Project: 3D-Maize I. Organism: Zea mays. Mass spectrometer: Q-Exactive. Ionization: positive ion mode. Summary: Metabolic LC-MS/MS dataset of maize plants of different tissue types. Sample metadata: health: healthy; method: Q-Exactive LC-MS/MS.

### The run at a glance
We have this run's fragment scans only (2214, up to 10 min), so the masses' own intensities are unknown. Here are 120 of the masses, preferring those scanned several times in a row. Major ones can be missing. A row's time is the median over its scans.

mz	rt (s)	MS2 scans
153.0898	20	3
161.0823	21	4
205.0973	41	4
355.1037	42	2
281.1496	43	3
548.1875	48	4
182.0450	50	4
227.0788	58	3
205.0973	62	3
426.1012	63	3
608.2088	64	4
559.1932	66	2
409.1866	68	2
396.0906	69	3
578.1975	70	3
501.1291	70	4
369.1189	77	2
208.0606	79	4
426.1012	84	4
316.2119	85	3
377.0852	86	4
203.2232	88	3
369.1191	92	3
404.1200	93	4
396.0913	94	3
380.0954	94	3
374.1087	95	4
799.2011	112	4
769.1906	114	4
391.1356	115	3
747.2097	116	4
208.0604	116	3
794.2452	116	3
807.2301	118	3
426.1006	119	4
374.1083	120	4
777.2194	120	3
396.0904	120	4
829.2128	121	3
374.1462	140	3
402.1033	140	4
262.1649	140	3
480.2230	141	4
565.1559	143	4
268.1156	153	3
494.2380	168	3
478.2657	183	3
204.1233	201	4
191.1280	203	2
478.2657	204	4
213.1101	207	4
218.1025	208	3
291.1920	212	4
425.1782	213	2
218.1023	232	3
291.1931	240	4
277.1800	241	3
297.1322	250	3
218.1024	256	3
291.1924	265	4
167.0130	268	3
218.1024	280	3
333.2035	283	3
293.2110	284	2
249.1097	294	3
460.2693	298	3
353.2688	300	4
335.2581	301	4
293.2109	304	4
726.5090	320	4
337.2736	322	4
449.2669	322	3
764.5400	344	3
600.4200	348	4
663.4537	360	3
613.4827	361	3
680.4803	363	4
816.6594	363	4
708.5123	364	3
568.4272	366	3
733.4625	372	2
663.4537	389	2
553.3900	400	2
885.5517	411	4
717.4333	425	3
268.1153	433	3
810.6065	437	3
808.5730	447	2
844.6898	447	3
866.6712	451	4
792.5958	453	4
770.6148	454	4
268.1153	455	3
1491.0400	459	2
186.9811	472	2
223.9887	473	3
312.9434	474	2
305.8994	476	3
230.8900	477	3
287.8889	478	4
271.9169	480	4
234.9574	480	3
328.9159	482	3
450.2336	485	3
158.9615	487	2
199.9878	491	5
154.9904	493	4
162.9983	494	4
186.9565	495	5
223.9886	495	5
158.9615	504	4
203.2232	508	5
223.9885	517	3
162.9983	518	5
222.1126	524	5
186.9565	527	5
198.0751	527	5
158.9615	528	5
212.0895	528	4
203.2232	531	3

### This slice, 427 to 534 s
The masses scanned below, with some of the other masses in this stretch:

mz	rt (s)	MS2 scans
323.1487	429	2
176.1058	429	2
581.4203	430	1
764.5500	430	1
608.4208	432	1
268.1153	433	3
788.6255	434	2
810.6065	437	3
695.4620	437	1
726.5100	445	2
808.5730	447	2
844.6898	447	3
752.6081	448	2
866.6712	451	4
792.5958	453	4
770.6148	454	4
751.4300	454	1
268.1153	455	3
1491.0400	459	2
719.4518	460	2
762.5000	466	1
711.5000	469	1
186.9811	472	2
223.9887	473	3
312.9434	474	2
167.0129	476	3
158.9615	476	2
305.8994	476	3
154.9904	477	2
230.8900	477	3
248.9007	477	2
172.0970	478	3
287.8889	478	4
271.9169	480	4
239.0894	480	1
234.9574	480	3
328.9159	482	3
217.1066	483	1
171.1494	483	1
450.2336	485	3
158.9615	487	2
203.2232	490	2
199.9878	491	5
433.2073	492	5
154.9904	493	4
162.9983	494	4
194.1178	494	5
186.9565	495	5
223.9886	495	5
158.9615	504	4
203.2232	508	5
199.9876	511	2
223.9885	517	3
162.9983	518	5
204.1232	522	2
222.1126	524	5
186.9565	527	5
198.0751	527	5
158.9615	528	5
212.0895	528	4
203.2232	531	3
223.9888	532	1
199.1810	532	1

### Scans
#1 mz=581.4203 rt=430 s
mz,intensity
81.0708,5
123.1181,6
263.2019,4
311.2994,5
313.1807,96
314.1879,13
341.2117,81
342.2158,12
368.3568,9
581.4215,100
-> Tentative composition C37H57O5+. This scan alone may not settle the call.
Assigned peaks:
m/z 81.0708 C6H9+
m/z 123.1181 C9H15+
m/z 263.2019 C17H27O2+
m/z 313.1807 C20H25O3+
m/z 314.1879 C20H26O3+•
m/z 341.2117 C22H29O3+
m/z 581.4215 precursor

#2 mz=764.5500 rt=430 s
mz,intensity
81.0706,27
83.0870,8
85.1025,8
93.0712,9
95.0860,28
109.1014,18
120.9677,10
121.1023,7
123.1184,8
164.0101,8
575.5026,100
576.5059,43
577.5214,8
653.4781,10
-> Small ions: 121.1023 C9H13+, 109.1014 C8H13+, 95.0860 C7H11+, 81.0706 C6H9+.

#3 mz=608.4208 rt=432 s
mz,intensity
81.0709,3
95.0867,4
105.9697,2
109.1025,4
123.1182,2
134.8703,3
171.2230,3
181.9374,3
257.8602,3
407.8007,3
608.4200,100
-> Tentative composition C36H60NNaO3P+. Another ion of the same compound would help confirm this.

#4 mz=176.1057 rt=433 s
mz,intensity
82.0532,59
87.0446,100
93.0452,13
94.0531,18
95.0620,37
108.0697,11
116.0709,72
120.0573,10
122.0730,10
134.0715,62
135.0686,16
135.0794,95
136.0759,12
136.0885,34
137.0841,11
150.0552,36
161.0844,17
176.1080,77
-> Tentative composition C11H14NO+.

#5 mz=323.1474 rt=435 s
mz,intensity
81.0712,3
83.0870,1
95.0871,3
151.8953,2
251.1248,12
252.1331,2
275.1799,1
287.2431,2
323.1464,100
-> Tentative composition C15H24NaO6+. This scan alone may not settle the call.

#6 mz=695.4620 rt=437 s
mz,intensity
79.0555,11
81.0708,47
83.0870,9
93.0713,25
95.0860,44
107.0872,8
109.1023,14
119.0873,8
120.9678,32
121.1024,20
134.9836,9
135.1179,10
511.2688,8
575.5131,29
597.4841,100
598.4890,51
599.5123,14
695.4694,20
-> Tentative composition C37H69NaO8P+. This scan alone may not settle the call.

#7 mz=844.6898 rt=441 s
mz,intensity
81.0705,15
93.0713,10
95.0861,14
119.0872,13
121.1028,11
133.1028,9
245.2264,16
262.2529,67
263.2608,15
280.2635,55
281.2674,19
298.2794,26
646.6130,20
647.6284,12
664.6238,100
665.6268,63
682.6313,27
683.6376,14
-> A weak lead: HexCer 42:1;O4, C48H93NO10, [M+H]+.
Assigned peaks:
m/z 81.0705 C6H9+
m/z 95.0861 C7H11+
m/z 245.2264 C18H29+
m/z 262.2529 C18H32N+
m/z 280.2635 C18H34NO+
m/z 646.6130 C42H80NO3+
m/z 664.6238 C42H82NO4+
m/z 665.6268 C46H81O2+
m/z 682.6313 C46H82O3+•
m/z 683.6376 C46H83O3+

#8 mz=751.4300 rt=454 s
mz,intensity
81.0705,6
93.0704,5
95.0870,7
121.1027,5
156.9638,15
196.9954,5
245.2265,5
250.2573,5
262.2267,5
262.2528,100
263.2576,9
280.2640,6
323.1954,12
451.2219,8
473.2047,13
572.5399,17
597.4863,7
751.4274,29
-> Small ions: 93.0704 C7H9+, 81.0705 C6H9+.

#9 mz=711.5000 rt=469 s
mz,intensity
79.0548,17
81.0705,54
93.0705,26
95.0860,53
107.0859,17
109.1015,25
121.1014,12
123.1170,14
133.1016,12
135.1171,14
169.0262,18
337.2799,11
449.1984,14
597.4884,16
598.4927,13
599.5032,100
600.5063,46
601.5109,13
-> C40H72O8P+; most likely C40H71O8P as [M+H]+. No structure assigned. Likely class: Glycerophospholipids.
Assigned peaks:
m/z 79.0548 C6H7+
m/z 81.0705 C6H9+
m/z 93.0705 C7H9+
m/z 95.0860 C7H11+
m/z 107.0859 C8H11+
m/z 109.1015 C8H13+
m/z 121.1014 C9H13+
m/z 123.1170 C9H15+
m/z 133.1016 C10H13+
m/z 135.1171 C10H15+
m/z 169.0262 C4H10O5P+
m/z 599.5032 C39H67O4+

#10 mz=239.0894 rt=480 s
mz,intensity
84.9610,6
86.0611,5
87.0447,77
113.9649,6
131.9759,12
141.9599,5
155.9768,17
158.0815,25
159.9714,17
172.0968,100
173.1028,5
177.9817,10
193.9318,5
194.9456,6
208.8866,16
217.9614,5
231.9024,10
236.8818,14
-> Small ions: 87.0447 C4H7O2+.

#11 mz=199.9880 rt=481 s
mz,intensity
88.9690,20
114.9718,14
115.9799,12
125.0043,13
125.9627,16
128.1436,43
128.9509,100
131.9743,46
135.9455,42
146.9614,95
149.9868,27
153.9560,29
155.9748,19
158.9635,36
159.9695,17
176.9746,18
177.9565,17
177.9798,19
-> Reads as inorganic or metal-containing ion.

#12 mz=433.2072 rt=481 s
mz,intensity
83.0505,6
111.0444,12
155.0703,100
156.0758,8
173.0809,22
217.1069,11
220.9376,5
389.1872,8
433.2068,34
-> Tentatively 1,4,7,14,17,20-hexaoxacyclohexacosane-8,13,21,26-tetrone, O=C1CCCCC(=O)OCCOCCOC(=O)CCCCC(=O)OCCOCCO1 (C20H32O10, [M+H]+). Likely class: Carboxylic acids and derivatives.
Assigned peaks:
m/z 111.0444 C6H7O2+
m/z 155.0703 C8H11O3+
m/z 173.0809 C8H13O4+
m/z 217.1069 C10H17O5+
m/z 433.2068 precursor
Structure candidates for C20H32O10 [M+H]+, most likely first:
1,4,7,14,17,20-hexaoxacyclohexacosane-8,13,21,26-tetrone, O=C1CCCCC(=O)OCCOCCOC(=O)CCCCC(=O)OCCOCCO1, p=0.66
none of these, p=0.34

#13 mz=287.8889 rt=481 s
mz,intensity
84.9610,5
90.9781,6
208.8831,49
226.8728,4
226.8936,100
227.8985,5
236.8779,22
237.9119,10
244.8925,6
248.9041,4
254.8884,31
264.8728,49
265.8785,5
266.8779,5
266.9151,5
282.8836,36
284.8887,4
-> Reads as inorganic or metal-containing ion.

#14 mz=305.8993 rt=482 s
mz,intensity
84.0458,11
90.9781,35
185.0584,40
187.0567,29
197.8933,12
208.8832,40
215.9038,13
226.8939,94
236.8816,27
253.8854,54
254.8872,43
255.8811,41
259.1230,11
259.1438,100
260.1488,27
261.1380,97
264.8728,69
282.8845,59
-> Reads as inorganic or metal-containing ion.

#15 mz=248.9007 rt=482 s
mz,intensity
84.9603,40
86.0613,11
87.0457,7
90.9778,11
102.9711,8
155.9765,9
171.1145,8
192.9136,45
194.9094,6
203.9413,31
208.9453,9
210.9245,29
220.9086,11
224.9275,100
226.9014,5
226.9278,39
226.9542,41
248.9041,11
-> Reads as inorganic or metal-containing ion.

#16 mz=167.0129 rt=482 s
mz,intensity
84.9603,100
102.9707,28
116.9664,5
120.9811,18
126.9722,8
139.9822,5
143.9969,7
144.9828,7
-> Reads as inorganic or metal-containing ion.

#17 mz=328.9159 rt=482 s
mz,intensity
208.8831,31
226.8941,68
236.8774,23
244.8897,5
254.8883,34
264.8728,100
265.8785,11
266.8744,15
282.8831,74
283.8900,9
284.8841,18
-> Reads as inorganic or metal-containing ion.

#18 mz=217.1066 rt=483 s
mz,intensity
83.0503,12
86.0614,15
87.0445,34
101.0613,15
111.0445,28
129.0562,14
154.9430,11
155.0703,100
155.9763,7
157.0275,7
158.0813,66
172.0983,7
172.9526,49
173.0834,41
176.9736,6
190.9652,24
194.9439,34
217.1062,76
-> Small ions: 111.0445 C6H7O2+, 87.0445 C4H7O2+.

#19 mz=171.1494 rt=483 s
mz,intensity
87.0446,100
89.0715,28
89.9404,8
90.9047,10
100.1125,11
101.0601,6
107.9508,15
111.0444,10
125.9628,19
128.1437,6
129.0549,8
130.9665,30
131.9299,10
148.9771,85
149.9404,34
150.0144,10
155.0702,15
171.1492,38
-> Tentative composition C9H19N2O+. This spectrum alone may not be enough to confirm it. Some main peaks are unassigned, so the spectrum may be mixed.

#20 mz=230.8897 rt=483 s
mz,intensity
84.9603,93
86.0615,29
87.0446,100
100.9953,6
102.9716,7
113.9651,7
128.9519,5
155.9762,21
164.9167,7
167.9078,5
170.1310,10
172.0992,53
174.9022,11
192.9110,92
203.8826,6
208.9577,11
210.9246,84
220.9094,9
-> Reads as inorganic or metal-containing ion.

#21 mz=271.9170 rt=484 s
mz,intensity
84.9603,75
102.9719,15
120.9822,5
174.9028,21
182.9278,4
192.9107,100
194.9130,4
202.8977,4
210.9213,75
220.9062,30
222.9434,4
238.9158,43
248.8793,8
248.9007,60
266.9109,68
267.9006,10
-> Reads as inorganic or metal-containing ion.

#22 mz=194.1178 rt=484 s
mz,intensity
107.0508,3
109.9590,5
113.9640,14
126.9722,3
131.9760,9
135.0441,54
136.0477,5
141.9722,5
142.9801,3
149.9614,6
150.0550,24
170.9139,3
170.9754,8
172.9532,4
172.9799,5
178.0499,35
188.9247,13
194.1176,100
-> The ion is C11H16NO2+.

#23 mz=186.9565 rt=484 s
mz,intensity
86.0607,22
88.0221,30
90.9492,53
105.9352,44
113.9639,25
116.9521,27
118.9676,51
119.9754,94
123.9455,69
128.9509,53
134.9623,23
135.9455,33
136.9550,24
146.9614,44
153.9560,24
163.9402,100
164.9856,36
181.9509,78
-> Reads as inorganic or metal-containing ion.

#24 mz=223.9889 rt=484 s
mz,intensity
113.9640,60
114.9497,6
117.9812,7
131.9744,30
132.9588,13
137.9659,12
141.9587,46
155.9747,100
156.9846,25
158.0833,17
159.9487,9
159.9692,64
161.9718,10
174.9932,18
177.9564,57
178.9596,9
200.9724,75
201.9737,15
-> Reads as inorganic or metal-containing ion.

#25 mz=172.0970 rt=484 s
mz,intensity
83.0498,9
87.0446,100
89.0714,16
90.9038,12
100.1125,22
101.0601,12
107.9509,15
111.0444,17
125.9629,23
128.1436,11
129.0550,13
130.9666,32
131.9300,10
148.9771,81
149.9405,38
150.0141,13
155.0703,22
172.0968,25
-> C8H14NO3+; most likely C8H13NO3 as [M+H]+. No structure assigned. Some main peaks are unassigned, so the spectrum may be mixed.

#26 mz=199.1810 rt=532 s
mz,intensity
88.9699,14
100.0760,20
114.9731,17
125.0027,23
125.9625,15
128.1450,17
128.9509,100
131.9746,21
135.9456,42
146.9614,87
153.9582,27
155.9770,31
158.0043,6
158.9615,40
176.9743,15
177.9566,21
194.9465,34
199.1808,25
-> Tentative composition C11H23N2O+. This spectrum alone may not be enough to confirm it. Some main peaks are unassigned, so the spectrum may be mixed.

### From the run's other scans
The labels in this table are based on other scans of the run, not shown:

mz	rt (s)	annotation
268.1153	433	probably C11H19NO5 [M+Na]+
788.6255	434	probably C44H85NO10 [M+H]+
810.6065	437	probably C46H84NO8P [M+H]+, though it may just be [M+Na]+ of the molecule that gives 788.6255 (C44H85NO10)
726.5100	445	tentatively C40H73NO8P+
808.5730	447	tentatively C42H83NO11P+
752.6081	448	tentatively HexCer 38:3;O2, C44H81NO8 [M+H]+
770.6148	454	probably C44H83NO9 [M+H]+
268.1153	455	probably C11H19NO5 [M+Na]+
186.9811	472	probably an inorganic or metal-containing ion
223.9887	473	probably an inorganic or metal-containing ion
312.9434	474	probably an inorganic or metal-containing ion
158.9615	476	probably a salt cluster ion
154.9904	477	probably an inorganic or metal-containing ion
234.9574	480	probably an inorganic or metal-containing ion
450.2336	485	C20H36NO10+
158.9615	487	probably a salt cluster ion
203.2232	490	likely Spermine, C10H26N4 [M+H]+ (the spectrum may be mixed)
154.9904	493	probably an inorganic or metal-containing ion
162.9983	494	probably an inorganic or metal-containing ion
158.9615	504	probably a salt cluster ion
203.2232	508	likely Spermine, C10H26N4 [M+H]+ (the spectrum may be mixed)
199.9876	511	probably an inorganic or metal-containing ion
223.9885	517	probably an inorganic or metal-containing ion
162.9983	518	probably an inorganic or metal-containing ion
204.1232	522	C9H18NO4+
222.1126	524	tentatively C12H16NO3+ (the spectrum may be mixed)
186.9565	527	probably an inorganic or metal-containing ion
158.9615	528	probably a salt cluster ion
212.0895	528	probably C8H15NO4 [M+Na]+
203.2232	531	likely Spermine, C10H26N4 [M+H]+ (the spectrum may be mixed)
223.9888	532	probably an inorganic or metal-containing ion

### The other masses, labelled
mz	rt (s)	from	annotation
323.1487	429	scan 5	tentatively C15H24NaO6+
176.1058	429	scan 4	tentatively C11H14NO+
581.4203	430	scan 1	tentatively C37H57O5+
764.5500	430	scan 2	unknown
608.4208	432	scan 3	tentatively C36H60NNaO3P+
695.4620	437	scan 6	tentatively C37H69NaO8P+
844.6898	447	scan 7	tentatively HexCer 42:1;O4, C48H93NO10 [M+H]+
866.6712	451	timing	probably [M+Na]+ of the molecule that gives 844.6898 (tentatively HexCer 42:1;O4)
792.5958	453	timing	probably [M+Na]+ of the molecule that gives 770.6148 (C44H83NO9)
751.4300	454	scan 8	unknown
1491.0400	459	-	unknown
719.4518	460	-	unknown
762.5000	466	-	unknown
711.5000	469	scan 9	probably C40H71O8P [M+H]+
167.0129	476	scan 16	probably an inorganic or metal-containing ion
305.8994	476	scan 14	probably an inorganic or metal-containing ion
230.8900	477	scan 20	probably an inorganic or metal-containing ion
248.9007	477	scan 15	probably an inorganic or metal-containing ion
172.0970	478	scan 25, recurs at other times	probably C8H13NO3 [M+H]+ (the spectrum may be mixed) (perhaps background, or a peak's tail)
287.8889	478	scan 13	probably an inorganic or metal-containing ion
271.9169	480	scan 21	probably an inorganic or metal-containing ion
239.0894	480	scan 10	unknown
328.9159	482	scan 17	probably an inorganic or metal-containing ion
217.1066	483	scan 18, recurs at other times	unknown (perhaps background, or a peak's tail)
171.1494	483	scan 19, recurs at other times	tentatively C9H19N2O+ (the spectrum may be mixed) (perhaps background, or a peak's tail)
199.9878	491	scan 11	probably an inorganic or metal-containing ion
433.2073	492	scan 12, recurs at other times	tentatively 1,4,7,14,17,20-hexaoxacyclohexacosane-8,13,21,26-tetrone, C20H32O10 [M+H]+, usually a lab contaminant (perhaps background, or a peak's tail)
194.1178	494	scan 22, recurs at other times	probably C11H16NO2+ (perhaps background, or a peak's tail)
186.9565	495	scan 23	probably an inorganic or metal-containing ion
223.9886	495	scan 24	probably an inorganic or metal-containing ion
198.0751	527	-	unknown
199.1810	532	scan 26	tentatively C11H23N2O+ (the spectrum may be mixed)

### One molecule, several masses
- At 447 s, 2 masses probably come from one molecule, tentatively HexCer 42:1;O4 (C48H93NO10): 844.6898 [M+H]+ and 866.6712 [M+Na]+.
- At 454 s, 2 masses probably come from one molecule, C44H83NO9: 770.6148 [M+H]+ and 792.5958 [M+Na]+.